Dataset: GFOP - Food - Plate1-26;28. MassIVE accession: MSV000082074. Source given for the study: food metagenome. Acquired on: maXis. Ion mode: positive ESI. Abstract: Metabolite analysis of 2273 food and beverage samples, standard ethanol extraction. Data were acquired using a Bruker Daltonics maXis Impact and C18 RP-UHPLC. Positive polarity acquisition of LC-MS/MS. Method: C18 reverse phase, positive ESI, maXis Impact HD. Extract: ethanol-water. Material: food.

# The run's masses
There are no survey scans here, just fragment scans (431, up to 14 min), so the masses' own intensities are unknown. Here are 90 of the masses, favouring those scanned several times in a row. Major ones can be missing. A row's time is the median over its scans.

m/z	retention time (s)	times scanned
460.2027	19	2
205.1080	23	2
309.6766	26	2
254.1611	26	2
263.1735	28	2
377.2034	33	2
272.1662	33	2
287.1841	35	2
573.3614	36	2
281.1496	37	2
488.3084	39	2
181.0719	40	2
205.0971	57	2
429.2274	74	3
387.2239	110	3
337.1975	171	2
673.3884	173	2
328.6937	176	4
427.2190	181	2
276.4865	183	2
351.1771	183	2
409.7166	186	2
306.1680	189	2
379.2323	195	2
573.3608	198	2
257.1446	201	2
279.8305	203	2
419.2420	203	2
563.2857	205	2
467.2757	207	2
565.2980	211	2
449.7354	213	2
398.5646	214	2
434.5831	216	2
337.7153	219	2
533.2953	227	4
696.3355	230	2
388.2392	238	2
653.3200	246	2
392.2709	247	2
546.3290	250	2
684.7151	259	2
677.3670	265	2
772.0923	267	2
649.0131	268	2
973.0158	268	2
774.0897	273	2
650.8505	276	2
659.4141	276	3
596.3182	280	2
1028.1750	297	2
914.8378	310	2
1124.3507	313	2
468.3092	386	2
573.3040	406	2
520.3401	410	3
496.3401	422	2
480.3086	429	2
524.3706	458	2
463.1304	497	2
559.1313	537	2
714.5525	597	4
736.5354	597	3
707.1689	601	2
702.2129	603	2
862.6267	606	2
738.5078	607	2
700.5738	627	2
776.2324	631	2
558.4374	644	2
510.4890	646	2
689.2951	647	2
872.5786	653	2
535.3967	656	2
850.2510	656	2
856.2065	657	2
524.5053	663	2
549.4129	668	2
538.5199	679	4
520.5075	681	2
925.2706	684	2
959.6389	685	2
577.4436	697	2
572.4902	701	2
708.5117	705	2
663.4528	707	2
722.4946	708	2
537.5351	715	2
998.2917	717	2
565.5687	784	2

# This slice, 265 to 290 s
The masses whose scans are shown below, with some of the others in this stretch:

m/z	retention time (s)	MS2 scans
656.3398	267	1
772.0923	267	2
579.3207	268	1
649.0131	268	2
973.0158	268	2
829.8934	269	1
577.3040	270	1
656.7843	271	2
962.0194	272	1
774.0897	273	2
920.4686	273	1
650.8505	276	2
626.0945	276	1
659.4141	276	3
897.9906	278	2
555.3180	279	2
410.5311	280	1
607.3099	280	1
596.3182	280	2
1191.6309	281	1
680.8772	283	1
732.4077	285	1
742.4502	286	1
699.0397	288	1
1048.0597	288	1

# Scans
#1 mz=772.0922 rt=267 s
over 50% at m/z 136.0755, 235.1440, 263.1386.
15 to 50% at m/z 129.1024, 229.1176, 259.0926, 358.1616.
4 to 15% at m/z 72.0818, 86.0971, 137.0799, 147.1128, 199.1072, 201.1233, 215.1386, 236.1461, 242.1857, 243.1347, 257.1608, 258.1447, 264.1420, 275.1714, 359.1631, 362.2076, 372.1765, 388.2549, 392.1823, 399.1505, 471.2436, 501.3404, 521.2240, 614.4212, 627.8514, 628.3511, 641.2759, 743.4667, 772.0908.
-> Fragments with one fitting formula: 136.0755 C8H10NO+, 129.1024 C6H13N2O+, 86.0971 C5H12N+.

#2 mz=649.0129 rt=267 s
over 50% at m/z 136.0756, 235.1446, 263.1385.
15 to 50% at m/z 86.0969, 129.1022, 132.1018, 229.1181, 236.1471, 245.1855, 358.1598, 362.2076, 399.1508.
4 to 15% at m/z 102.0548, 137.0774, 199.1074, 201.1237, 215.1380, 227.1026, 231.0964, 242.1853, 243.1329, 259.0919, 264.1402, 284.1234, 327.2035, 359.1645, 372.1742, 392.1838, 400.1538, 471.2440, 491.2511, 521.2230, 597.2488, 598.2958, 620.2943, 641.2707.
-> Fragments with one fitting formula: 136.0756 C8H10NO+, 132.1018 C6H14NO2+, 129.1022 C6H13N2O+, 102.0548 C4H8NO2+, 86.0969 C5H12N+.

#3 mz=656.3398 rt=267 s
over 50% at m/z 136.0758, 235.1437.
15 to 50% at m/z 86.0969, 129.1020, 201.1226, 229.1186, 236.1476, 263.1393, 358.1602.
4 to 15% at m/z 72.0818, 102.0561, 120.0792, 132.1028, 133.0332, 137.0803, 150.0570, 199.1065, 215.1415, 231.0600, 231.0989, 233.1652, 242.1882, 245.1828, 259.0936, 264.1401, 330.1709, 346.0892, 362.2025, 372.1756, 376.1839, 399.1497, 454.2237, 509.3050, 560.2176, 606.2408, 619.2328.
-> Likely formula C32H45N7O8 ([M+H]+, ion C32H46N7O8+). A better scan would help confirm this. Estimated probability 0.70.
Structure candidates for C32H45N7O8 [M+H]+, most likely first:
CC(C)CC(NC(=O)C(NC(=O)C(CCC(N)=O)NC(=O)C(Cc1c[nH]c2ccccc12)NC(=O)C1CCC(=O)N1)C(C)C)C(=O)O (in silico) 0.07
CCC(C)C(NC(=O)C(NC(=O)C(CCC(N)=O)NC(=O)C(Cc1c[nH]c2ccccc12)NC(=O)C1CCC(=O)N1)C(C)C)C(=O)O (in silico) 0.04
something else 0.89

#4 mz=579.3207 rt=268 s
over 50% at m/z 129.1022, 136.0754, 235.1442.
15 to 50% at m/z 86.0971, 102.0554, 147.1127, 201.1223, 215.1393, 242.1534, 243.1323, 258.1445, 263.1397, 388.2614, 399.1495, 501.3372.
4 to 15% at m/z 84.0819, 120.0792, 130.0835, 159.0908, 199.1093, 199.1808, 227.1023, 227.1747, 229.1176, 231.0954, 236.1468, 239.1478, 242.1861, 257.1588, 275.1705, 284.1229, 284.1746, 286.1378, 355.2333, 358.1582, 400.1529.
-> Fragments with one fitting formula: 147.1127 C6H15N2O2+, 129.1022 C6H13N2O+, 102.0554 C4H8NO2+, 86.0971 C5H12N+.

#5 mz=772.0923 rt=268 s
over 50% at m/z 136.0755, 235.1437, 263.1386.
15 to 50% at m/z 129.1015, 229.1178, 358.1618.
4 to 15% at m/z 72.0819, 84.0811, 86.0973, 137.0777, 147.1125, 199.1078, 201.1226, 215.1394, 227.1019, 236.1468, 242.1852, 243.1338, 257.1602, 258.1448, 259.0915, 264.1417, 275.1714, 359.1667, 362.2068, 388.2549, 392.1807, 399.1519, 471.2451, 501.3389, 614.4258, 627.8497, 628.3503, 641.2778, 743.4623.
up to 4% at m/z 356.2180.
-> Fragments with one fitting formula: 147.1125 C6H15N2O2+, 136.0755 C8H10NO+.

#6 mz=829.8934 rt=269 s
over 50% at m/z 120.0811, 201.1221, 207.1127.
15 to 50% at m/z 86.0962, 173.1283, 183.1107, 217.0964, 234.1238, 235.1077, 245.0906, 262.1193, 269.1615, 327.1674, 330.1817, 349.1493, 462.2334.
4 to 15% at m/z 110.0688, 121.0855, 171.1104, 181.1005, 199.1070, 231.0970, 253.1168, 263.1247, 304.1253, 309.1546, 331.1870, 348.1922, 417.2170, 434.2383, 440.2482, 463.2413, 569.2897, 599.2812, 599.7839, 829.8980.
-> Fragments with one fitting formula: 120.0811 C8H10N+, 86.0962 C5H12N+.

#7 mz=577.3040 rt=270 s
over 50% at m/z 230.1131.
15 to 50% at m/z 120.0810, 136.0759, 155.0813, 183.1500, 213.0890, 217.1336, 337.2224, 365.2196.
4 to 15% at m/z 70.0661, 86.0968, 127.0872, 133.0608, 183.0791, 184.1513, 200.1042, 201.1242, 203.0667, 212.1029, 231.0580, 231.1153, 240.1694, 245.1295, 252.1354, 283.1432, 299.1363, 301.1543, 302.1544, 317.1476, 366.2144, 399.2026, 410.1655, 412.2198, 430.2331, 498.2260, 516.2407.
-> Fragments with one fitting formula: 155.0813 C7H11N2O2+, 136.0759 C8H10NO+, 127.0872 C6H11N2O+, 120.0810 C8H10N+, 86.0968 C5H12N+.

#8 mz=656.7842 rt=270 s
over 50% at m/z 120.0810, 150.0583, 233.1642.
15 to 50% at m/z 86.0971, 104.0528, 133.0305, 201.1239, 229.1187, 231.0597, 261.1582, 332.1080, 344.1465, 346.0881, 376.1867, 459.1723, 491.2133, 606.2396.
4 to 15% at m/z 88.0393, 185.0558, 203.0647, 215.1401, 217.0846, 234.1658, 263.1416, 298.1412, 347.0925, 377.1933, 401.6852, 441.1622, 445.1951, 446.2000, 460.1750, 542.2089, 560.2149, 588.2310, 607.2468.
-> Fragments with one fitting formula: 120.0810 C8H10N+, 88.0393 C3H6NO2+, 86.0971 C5H12N+.

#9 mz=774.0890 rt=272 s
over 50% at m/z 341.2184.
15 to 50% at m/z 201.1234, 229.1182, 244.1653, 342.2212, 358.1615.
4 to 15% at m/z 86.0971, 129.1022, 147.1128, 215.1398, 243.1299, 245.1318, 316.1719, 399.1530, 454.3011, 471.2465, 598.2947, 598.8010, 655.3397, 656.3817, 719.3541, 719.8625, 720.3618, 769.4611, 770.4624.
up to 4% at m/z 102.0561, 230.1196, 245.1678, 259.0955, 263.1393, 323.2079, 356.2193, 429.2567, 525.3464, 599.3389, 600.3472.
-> Fragments with one fitting formula: 129.1022 C6H13N2O+, 86.0971 C5H12N+.

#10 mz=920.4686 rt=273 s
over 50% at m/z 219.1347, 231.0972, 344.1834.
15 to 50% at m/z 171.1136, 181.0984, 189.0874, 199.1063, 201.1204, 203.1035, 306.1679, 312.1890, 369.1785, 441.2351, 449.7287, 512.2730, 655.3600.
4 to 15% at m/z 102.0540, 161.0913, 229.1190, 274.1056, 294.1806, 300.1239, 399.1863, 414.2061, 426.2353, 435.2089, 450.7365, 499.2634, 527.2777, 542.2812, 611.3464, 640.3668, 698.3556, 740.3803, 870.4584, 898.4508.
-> [M+NH4]+ of C37H62N10O16; probably Rhodopsin Epitope Tag, CC(NC(=O)C1CCCN1C(=O)C(C)NC(=O)C(NC(=O)C(CCC(N)=O)NC(=O)C(CO)NC(=O)C(NC(=O)C(CCC(=O)O)NC(=O)C(N)C(C)O)C(C)O)C(C)C)C(=O)O or a near isomer. Estimated probability 0.76.
Structure candidates for C37H62N10O16 [M+NH4]+, most likely first:
Rhodopsin Epitope Tag, CC(NC(=O)C1CCCN1C(=O)C(C)NC(=O)C(NC(=O)C(CCC(N)=O)NC(=O)C(CO)NC(=O)C(NC(=O)C(CCC(=O)O)NC(=O)C(N)C(C)O)C(C)O)C(C)C)C(=O)O 0.47
something else 0.53

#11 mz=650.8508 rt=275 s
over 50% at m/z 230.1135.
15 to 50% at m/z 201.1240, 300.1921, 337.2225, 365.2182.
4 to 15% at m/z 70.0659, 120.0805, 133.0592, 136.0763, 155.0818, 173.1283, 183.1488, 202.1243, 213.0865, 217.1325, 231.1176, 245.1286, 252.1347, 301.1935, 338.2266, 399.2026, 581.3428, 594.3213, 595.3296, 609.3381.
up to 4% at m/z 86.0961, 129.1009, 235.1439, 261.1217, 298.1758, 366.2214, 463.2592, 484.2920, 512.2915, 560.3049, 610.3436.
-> Fragments with one fitting formula: 155.0818 C7H11N2O2+, 136.0763 C8H10NO+.

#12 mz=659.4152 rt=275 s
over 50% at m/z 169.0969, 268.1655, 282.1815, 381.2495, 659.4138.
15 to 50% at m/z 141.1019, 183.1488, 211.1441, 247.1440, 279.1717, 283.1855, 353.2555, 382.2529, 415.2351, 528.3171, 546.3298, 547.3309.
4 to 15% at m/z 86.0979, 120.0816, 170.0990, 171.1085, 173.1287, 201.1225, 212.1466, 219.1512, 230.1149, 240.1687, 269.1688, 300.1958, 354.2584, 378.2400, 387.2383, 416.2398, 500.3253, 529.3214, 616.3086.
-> Likely formula C34H54N6O7 ([M+H]+, ion C34H55N6O7+). Estimated probability 0.99. Class: Polypeptides.

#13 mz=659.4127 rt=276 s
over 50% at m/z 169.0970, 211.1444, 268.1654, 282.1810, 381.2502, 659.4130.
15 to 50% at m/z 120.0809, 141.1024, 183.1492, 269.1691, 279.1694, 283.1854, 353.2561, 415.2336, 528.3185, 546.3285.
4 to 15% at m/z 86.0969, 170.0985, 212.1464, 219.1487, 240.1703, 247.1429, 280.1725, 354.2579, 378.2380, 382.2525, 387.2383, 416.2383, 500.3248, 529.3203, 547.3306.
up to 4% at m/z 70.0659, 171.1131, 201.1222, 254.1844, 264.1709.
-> Likely formula C34H54N6O7 ([M+H]+, ion C34H55N6O7+). Estimated probability 0.99. Class: Polypeptides.

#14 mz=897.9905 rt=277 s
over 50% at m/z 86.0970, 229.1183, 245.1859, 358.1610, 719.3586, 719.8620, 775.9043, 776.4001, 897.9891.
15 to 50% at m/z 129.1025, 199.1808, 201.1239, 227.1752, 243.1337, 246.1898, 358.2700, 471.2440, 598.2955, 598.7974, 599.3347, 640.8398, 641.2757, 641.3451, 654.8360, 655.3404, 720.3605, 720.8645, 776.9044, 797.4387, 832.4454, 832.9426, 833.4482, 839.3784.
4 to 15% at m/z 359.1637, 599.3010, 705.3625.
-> Fragments with one fitting formula: 129.1025 C6H13N2O+, 86.0970 C5H12N+.

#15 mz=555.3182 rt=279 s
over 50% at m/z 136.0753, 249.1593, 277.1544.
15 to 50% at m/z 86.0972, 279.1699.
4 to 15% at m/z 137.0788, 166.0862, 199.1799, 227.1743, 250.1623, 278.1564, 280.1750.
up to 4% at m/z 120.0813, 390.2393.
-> Ion formula C30H43N4O6+; adduct and structure open. Estimated probability 1.00. Class: Polypeptides.

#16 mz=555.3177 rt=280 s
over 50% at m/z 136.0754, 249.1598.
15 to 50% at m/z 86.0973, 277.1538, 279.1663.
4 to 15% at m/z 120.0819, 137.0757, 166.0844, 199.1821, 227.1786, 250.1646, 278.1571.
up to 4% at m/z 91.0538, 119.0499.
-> Assigned product ions: 277.1538 C15H21N2O3+, 249.1598 C14H21N2O2+, 136.0754 C8H10NO+. Ion formula C30H43N4O6+; adduct and structure open. Estimated probability 1.00. Class: Polypeptides.

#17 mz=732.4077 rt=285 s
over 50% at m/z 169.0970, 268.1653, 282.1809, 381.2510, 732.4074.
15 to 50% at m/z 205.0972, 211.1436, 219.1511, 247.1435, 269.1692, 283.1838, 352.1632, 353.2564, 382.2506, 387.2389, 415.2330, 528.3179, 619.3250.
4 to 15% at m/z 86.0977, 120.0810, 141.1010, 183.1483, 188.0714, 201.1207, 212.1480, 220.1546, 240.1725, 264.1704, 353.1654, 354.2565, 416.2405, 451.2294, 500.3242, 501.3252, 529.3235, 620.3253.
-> Assigned ions: 282.1809 C14H24N3O3+, 268.1653 C13H22N3O3+, 169.0970 C8H13N2O2+. Likely formula C39H53N7O7 ([M+H]+, ion C39H54N7O7+). Estimated probability 0.99. Class: Polypeptides.

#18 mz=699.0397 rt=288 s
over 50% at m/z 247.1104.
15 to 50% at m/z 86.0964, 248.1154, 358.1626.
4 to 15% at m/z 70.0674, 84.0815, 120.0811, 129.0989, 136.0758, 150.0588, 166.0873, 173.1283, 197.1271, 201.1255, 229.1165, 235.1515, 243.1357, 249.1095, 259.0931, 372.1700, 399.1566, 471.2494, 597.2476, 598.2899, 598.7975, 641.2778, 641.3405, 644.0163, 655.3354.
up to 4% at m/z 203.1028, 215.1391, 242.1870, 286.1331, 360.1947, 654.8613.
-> Fragments with one fitting formula: 136.0758 C8H10NO+, 120.0811 C8H10N+, 86.0964 C5H12N+.

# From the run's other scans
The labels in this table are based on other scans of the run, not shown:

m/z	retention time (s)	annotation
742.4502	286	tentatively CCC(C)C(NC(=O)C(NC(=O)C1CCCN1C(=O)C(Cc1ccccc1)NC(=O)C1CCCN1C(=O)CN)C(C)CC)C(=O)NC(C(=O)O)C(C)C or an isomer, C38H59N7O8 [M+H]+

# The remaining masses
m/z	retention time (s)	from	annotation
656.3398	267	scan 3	probably C32H45N7O8 [M+H]+
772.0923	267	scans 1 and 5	unassigned
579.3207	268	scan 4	unassigned
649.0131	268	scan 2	unassigned
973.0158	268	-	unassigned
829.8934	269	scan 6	unassigned
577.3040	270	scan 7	unassigned
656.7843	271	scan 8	unassigned
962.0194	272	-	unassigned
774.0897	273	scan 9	unassigned
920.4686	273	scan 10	likely Rhodopsin Epitope Tag or an isomer, C37H62N10O16 [M+NH4]+
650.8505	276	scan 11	unassigned
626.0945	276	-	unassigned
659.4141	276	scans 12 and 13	probably C34H54N6O7 [M+H]+
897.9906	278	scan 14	unassigned
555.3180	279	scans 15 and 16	C30H43N4O6+
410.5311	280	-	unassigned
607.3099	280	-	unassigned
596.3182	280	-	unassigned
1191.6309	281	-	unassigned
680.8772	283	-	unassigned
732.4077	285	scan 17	probably C39H53N7O7 [M+H]+
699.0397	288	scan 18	unassigned
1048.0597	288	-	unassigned